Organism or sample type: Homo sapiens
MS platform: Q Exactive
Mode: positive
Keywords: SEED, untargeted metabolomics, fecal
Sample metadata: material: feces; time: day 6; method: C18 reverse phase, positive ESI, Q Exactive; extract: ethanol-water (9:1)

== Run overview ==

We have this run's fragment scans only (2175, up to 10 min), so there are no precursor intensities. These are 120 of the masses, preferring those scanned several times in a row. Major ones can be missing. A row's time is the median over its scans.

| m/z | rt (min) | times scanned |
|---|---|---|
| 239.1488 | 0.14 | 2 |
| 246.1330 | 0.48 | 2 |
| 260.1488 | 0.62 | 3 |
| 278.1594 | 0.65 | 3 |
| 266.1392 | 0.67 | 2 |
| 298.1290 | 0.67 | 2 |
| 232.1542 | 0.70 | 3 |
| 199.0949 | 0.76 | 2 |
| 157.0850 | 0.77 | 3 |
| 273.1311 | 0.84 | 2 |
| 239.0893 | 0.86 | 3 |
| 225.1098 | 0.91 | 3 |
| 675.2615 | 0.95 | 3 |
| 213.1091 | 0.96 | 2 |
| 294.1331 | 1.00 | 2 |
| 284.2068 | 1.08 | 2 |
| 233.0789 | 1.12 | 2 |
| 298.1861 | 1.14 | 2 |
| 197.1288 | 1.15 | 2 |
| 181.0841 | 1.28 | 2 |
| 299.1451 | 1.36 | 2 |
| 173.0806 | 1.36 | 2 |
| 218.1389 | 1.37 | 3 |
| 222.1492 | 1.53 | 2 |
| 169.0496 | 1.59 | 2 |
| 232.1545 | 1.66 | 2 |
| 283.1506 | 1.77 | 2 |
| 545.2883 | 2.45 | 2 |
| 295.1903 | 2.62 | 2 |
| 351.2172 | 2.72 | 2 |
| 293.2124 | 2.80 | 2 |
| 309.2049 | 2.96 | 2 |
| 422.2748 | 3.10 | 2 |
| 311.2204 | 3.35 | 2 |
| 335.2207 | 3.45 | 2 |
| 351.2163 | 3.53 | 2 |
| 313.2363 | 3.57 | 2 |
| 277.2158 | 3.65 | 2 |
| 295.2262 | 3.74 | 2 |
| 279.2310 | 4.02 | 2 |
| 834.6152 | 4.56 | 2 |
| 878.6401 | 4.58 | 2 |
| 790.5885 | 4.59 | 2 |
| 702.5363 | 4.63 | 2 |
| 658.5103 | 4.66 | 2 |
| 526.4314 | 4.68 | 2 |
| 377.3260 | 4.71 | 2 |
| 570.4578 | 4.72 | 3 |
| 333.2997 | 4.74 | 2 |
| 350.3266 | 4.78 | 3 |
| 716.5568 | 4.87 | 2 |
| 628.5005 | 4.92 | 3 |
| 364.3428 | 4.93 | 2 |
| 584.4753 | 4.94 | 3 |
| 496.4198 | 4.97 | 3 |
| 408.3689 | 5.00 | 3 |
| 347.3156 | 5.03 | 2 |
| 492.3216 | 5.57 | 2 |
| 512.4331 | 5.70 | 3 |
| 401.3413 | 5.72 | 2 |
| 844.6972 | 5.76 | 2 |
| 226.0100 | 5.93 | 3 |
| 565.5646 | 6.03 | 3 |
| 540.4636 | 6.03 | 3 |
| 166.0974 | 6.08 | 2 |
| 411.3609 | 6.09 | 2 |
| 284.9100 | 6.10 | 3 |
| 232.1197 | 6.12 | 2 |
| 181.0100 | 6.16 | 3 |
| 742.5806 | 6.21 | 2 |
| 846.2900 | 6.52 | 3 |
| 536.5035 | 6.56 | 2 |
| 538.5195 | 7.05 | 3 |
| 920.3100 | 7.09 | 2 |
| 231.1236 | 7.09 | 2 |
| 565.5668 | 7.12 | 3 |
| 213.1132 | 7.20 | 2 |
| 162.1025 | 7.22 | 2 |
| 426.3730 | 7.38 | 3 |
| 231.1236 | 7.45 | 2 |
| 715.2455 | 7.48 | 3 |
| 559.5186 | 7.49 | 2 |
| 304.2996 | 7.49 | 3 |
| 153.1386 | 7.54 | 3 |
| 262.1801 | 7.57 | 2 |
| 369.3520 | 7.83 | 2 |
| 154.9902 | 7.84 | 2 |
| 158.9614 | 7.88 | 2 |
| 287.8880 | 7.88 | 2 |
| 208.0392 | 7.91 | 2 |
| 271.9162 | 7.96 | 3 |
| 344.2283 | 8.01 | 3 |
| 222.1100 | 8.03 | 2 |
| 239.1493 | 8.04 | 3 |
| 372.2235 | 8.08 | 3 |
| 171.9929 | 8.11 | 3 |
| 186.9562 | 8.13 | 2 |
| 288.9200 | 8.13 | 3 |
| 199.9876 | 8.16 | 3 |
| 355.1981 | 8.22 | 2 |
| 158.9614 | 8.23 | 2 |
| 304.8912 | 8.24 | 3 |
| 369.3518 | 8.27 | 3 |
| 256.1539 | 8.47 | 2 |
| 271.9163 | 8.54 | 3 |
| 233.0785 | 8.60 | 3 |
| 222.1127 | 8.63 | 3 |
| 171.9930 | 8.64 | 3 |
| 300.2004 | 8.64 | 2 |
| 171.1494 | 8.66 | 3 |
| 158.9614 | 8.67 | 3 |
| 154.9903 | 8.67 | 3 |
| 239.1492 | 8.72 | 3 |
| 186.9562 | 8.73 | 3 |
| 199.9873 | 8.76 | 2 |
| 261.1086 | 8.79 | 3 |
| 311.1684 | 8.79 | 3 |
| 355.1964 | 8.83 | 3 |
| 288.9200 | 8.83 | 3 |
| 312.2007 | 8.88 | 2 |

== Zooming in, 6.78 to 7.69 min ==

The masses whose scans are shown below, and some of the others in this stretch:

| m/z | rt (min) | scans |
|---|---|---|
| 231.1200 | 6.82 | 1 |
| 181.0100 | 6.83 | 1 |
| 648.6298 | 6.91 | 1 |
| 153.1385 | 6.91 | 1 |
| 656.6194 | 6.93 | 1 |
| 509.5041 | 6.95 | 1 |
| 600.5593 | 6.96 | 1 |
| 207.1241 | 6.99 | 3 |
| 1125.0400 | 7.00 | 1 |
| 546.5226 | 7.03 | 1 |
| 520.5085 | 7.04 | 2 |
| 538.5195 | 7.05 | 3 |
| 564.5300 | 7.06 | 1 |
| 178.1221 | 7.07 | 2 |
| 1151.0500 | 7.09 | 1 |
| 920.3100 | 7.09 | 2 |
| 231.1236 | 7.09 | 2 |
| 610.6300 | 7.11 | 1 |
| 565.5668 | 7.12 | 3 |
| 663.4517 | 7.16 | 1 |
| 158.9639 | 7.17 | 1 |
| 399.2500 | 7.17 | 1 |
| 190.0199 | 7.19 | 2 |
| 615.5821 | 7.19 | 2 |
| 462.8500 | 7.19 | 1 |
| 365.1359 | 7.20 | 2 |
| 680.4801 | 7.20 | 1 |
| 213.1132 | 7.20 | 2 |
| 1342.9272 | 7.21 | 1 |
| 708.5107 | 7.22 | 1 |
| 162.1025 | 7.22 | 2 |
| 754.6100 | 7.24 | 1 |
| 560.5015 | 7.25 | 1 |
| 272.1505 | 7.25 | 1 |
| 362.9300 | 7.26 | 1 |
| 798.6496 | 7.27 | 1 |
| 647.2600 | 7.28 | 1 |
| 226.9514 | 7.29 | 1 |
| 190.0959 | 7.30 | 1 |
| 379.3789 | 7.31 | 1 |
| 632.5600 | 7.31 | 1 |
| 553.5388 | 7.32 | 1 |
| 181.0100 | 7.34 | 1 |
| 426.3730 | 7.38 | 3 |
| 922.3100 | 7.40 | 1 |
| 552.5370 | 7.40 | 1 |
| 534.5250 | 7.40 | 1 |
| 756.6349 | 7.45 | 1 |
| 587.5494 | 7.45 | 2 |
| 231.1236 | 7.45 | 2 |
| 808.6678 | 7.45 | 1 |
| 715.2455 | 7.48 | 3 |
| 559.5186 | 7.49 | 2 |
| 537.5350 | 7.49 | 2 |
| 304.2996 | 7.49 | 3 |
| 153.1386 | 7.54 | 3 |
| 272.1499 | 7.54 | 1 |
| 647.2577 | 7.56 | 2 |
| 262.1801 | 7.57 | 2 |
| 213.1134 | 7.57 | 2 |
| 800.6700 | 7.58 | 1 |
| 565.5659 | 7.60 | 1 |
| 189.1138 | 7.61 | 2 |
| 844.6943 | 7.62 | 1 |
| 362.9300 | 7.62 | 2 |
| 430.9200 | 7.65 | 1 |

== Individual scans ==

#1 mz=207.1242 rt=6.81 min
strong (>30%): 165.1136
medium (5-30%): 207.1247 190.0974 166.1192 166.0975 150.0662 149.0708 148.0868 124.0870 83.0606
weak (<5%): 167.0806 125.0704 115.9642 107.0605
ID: Likely formula C10H14N4O ([M+H]+, ion C10H15N4O+). Estimated probability 0.78.
Peak assignments: 83.0606 C4H7N2+; 124.0870 C6H10N3+; 125.0704 C6H9N2O+; 148.0868 C8H10N3+; 149.0708 C8H9N2O+; 150.0662 C7H8N3O+; 165.1136 C8H13N4+; 166.0975 C8H12N3O+; 190.0974 C10H12N3O+; 207.1247 C10H15N4O+ (precursor)

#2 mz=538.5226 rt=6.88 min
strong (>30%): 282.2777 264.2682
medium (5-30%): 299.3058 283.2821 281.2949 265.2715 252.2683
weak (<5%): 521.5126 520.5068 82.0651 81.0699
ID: Cer 18:1;O2/16:0, C34H67NO3, [M+H]+ (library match).
Peak assignments: 81.0699 C6H9+; 82.0651 C5H8N+; 252.2683 C17H34N+; 264.2682 C18H34N+; 520.5068 C34H66NO2+

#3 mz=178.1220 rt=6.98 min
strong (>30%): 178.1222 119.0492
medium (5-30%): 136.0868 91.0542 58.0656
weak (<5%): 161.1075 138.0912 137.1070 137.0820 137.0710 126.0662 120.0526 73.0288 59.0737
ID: The ion is C11H16NO+. Estimated probability 1.00.
Peak assignments: 58.0656 C3H8N+; 91.0542 C7H7+; 119.0492 C8H7O+; 178.1222 C11H16NO+ (precursor)
Ranked candidates for C11H16NO [M]+: (2-formylphenyl)methyl-trimethylazanium, C[N+](C)(C)Cc1ccccc1C=O, p=8%; (3-formylphenyl)methyl-trimethylazanium, C[N+](C)(C)Cc1cccc(C=O)c1, p=5%; none of these, p=87%

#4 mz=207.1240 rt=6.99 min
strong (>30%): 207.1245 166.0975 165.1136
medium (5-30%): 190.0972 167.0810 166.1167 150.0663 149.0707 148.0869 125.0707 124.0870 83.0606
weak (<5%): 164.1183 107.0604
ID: The ion is C10H15N4O+. Estimated probability 0.95.
Peak assignments: 83.0606 C4H7N2+; 124.0870 C6H10N3+; 125.0707 C6H9N2O+; 148.0869 C8H10N3+; 149.0707 C8H9N2O+; 150.0663 C7H8N3O+; 165.1136 C8H13N4+; 166.0975 C8H12N3O+; 190.0972 C10H12N3O+; 207.1245 C10H15N4O+ (precursor)

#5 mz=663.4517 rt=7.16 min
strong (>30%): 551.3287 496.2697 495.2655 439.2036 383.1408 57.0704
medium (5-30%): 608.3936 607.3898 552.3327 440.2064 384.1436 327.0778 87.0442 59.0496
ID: Level 2: Tris(2,4-di-tert-butylphenyl)phosphate | C42H63O4P | [M+H]+ | CC(C)(C)c1ccc(OP(=O)(Oc2ccc(C(C)(C)C)cc2C(C)(C)C)Oc2ccc(C(C)(C)C)cc2C(C)(C)C)c(C(C)(C)C)c1.
Peak assignments: 327.0778 C18H16O4P+; 383.1408 C22H24O4P+; 439.2036 C26H32O4P+; 495.2655 C30H40O4P+; 551.3287 C34H48O4P+; 607.3898 C38H56O4P+

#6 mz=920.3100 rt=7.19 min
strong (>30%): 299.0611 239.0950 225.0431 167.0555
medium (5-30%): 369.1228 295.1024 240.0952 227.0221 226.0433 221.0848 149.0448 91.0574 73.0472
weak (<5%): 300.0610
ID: Reads as siloxane background ion. Estimated probability 0.95.

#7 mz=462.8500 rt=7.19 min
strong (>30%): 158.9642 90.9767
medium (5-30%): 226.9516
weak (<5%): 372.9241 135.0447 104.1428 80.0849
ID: Likely salt cluster ion: C4H8O10Cl2Na6K+. Estimated probability 0.87.

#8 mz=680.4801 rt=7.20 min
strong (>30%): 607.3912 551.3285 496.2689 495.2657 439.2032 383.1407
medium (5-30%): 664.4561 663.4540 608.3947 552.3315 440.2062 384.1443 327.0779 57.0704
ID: Comes out with scan 5, and together they fit one molecule, C42H63O4P, as [M+H]+ there and [M+NH4]+ here. Likely Tris(2,4-di-tert-butylphenyl)phosphate, CC(C)(C)c1ccc(OP(=O)(Oc2ccc(C(C)(C)C)cc2C(C)(C)C)Oc2ccc(C(C)(C)C)cc2C(C)(C)C)c(C(C)(C)C)c1 (C42H63O4P, [M+NH4]+). Estimated probability 0.86. Likely class: Organic phosphoric acids and derivatives.
Peak assignments: 57.0704 C4H9+; 327.0779 C18H16O4P+; 383.1407 C22H24O4P+; 439.2032 C26H32O4P+; 495.2657 C30H40O4P+; 551.3285 C34H48O4P+; 607.3912 C38H56O4P+; 663.4540 C42H64O4P+
Ranked candidates for C42H63O4P [M+NH4]+: Tris(2,4-di-tert-butylphenyl)phosphate, CC(C)(C)c1ccc(OP(=O)(Oc2ccc(C(C)(C)C)cc2C(C)(C)C)Oc2ccc(C(C)(C)C)cc2C(C)(C)C)c(C(C)(C)C)c1, p=86%; none of these, p=14%

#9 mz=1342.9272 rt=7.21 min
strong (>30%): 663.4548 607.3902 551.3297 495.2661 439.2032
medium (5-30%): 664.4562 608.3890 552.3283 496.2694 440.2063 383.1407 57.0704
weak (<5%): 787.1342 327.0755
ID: Comes out with scan 5, and together they fit one molecule, C42H63O4P, as [M+H]+ there and [2M+NH4]+ here. Likely Tris(2,4-di-tert-butylphenyl)phosphate, CC(C)(C)c1ccc(OP(=O)(Oc2ccc(C(C)(C)C)cc2C(C)(C)C)Oc2ccc(C(C)(C)C)cc2C(C)(C)C)c(C(C)(C)C)c1 (C42H63O4P, [2M+NH4]+). This ion alone may not settle the call. Estimated probability 0.75.
Peak assignments: 57.0704 C4H9+; 383.1407 C22H24O4P+

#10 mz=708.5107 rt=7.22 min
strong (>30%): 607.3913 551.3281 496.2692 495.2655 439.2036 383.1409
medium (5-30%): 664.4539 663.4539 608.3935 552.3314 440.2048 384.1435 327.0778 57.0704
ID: Mass differences fit C2H7N to 663.4539. Low-mass fragments fit 57.0704 C4H9+. Tentative formulas, best first: C37H76NO7P2+, score 0.18. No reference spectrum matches.

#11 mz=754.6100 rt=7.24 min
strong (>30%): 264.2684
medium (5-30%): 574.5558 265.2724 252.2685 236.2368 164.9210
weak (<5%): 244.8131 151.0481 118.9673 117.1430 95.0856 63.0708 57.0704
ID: Tentative formulas, best first: C44H85NO6P+, score 0.80. Top candidate: [M+H]+ of C44H84NO6P. Under C44H85NO6P+: assigned product ions: 574.5558 C38H72NO2+, 264.2684 C18H34N+, 252.2685 C17H34N+, 236.2368 C16H30N+, 95.0856 C7H11+. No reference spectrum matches.

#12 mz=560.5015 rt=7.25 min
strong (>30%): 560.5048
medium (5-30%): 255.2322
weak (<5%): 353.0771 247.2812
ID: Probably Cer 34:1;O2, C34H67NO3, as [M+Na]+. This ion alone may not settle the call. Estimated probability 0.73.
Peak assignments: 255.2322 C16H31O2+; 560.5048 C34H67NNaO3+ (precursor)

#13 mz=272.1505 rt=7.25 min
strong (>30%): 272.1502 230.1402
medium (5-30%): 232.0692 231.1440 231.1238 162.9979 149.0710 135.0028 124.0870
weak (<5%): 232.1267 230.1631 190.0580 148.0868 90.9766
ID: Mass differences fit C2H2O to 230.1402. Low-mass fragments fit 148.0868 C8H10N3+, 124.0870 C6H10N3+. No confident formula. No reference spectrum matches.

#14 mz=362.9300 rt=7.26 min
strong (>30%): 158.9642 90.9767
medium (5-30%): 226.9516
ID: Reads as salt cluster ion. Estimated probability 0.97.

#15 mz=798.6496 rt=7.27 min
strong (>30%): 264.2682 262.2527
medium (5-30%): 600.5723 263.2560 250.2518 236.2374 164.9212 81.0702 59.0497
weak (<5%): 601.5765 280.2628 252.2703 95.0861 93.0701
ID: A weak lead: HexCer 40:2;O3, C46H87NO9, [M+H]+. This scan alone may not settle the call. Estimated probability 0.53.
Peak assignments: 59.0497 C3H7O+; 81.0702 C6H9+; 95.0861 C7H11+; 236.2374 C16H30N+; 250.2518 C17H32N+; 262.2527 C18H32N+; 264.2682 C18H34N+; 600.5723 C40H74NO2+

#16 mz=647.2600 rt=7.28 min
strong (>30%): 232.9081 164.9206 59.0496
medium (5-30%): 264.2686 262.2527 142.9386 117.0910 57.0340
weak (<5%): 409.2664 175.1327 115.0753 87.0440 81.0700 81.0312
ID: Low-mass fragments fit 59.0496 C3H7O+, 57.0340 C3H5O+. No confident formula. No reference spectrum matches.

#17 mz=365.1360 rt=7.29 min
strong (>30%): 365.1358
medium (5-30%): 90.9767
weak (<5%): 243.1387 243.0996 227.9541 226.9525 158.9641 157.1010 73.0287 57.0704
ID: The ion is C20H22NaO5+. This ion alone may not settle the call.

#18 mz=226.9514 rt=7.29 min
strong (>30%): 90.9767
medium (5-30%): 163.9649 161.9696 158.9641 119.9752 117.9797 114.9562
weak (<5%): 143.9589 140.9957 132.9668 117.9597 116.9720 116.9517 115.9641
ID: Reads as salt cluster ion. Estimated probability 0.80.

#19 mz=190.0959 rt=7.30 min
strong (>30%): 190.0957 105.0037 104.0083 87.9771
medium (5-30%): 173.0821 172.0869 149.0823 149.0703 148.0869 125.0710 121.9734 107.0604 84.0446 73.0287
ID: Low-mass fragments fit 172.0869 C10H10N3+, 148.0869 C8H10N3+, 107.0604 C6H7N2+, 84.0446 C4H6NO+. No confident formula. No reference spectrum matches.

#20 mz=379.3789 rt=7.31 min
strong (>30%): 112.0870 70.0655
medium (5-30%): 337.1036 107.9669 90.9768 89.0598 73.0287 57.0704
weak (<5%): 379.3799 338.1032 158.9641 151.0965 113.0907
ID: Low-mass fragments fit 112.0870 C5H10N3+, 89.0598 C4H9O2+, 73.0287 C3H5O2+, 70.0655 C4H8N+, 57.0704 C4H9+. Often a marker: 70.0655 (proline immonium); isomers are possible. No confident formula. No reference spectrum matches.

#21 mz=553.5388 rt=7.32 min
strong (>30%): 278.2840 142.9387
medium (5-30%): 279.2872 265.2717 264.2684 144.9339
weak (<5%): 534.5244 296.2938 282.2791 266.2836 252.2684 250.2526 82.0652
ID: The ion is C35H70NO3+. The selected precursor is its M+1 isotope peak.

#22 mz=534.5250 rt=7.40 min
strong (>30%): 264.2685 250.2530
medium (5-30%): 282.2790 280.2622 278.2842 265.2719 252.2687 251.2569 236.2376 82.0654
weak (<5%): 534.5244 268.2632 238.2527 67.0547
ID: Fragments are those of a ceramide. Mass fits Cer 35:1;O2, C35H69NO3, as [M+H-H2O]+.
Peak assignments: 82.0654 C5H8N+; 236.2376 C16H30N+; 238.2527 C16H32N+; 250.2530 C17H32N+; 252.2687 C17H34N+; 264.2685 C18H34N+; 278.2842 C19H36N+; 280.2622 C18H34NO+; 282.2790 C18H36NO+; 534.5244 C35H68NO2+ (precursor)

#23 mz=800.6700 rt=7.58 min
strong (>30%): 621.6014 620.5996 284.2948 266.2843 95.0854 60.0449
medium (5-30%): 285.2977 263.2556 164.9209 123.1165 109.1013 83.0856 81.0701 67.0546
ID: Low-mass fragments fit 123.1165 C9H15+, 109.1013 C8H13+, 95.0854 C7H11+, 83.0856 C6H11+, 81.0701 C6H9+, 67.0546 C5H7+, 60.0449 C2H6NO+. No confident formula. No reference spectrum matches.

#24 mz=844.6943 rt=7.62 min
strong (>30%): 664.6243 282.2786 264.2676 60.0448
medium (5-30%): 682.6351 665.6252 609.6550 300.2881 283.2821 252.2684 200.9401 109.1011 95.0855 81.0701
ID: Low-mass fragments fit 109.1011 C8H13+, 95.0855 C7H11+, 81.0701 C6H9+, 60.0448 C2H6NO+. No confident formula. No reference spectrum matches.

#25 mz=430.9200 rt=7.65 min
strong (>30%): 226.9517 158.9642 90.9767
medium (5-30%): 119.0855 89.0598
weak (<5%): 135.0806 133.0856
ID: Low-mass fragments fit 119.0855 C9H11+, 89.0598 C4H9O2+. No confident formula. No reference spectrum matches.

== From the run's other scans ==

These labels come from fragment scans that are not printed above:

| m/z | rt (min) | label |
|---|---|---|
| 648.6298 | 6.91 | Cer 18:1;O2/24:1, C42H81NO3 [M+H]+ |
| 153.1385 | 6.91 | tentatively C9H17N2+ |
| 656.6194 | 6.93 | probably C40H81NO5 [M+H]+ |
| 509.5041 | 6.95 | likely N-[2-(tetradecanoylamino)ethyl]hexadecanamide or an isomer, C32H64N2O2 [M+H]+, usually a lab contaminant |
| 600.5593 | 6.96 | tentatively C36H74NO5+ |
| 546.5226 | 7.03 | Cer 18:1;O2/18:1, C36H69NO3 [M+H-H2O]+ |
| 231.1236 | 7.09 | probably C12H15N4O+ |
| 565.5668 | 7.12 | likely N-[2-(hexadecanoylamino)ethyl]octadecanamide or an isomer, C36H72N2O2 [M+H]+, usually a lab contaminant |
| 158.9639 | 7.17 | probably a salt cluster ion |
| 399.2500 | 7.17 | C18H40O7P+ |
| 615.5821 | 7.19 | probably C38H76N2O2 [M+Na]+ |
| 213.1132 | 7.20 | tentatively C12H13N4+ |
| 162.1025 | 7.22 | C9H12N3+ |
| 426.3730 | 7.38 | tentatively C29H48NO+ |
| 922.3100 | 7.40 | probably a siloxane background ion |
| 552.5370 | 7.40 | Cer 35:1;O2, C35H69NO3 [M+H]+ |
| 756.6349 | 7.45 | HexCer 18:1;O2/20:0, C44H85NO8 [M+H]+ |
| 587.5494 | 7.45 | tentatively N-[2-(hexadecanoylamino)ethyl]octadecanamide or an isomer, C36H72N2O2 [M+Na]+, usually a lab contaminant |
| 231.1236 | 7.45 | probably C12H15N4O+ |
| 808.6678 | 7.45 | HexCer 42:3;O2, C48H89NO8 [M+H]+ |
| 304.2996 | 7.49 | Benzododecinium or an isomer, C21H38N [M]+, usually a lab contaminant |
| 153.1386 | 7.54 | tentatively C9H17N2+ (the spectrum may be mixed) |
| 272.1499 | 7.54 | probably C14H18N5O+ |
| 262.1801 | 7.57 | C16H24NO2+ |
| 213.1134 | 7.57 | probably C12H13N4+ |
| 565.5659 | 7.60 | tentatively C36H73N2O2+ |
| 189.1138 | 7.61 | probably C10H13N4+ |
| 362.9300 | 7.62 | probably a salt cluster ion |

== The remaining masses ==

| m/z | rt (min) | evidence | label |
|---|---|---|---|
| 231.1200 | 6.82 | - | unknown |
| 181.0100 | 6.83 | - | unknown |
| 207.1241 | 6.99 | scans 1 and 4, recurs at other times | probably C10H14N4O [M+H]+ (perhaps background, or a peak's tail) |
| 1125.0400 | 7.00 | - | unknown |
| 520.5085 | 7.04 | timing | probably [M+H-H2O]+ of the molecule that gives 538.5195 (putatively Cer 18:1;O2/16:0) |
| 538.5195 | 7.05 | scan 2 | putatively Cer 18:1;O2/16:0, C34H67NO3 [M+H]+ |
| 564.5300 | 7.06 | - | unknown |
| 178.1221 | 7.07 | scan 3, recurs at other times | C11H16NO+ (perhaps background, or a peak's tail) |
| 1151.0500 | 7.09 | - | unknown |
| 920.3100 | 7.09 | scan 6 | probably a siloxane background ion |
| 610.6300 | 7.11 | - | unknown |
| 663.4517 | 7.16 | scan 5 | putatively Tris(2,4-di-tert-butylphenyl)phosphate, C42H63O4P [M+H]+, usually a lab contaminant |
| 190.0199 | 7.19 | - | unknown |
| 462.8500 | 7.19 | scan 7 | probably a salt cluster ion |
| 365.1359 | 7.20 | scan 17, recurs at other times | probably C20H22NaO5+ (perhaps background, or a peak's tail) |
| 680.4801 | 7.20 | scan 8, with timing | probably [M+NH4]+ of the molecule that gives 663.4517 (putatively Tris(2,4-di-tert-butylphenyl)phosphate), usually a lab contaminant |
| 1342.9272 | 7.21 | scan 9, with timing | probably [2M+NH4]+ of the molecule that gives 663.4517 (putatively Tris(2,4-di-tert-butylphenyl)phosphate), usually a lab contaminant |
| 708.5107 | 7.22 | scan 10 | unknown |
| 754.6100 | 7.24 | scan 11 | unknown |
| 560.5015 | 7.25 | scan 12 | likely Cer 34:1;O2, C34H67NO3 [M+Na]+ |
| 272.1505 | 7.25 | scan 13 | unknown |
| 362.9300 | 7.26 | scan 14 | probably a salt cluster ion |
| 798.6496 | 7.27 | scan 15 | tentatively HexCer 40:2;O3, C46H87NO9 [M+H]+ |
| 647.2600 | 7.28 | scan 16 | unknown |
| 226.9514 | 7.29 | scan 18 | probably a salt cluster ion |
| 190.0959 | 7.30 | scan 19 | unknown |
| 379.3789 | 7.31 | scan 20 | unknown |
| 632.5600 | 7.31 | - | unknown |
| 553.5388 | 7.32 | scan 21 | perhaps an isotope peak of C35H70NO3+ |
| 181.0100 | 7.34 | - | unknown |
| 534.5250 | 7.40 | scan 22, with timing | probably [M+H-H2O]+ of the molecule that gives 552.5370 (Cer 35:1;O2) |
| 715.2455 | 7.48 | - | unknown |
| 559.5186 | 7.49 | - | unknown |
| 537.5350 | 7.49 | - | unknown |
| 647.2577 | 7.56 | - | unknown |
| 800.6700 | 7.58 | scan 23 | unknown |
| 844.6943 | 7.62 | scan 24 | unknown |
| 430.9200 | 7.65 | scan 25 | unknown |

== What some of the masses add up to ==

- At 7.05 min, 2 masses probably come from one molecule, putatively Cer 18:1;O2/16:0 (C34H67NO3): 538.5195 [M+H]+ and 520.5085 [M+H-H2O]+.
- At 7.16 min, 3 masses probably come from one molecule, putatively Tris(2,4-di-tert-butylphenyl)phosphate (C42H63O4P), usually a lab contaminant: 663.4517 [M+H]+, 680.4801 [M+NH4]+ and 1342.9272 [2M+NH4]+.
- At 7.40 min, 2 masses probably come from one molecule, Cer 35:1;O2 (C35H69NO3): 552.5370 [M+H]+ and 534.5250 [M+H-H2O]+.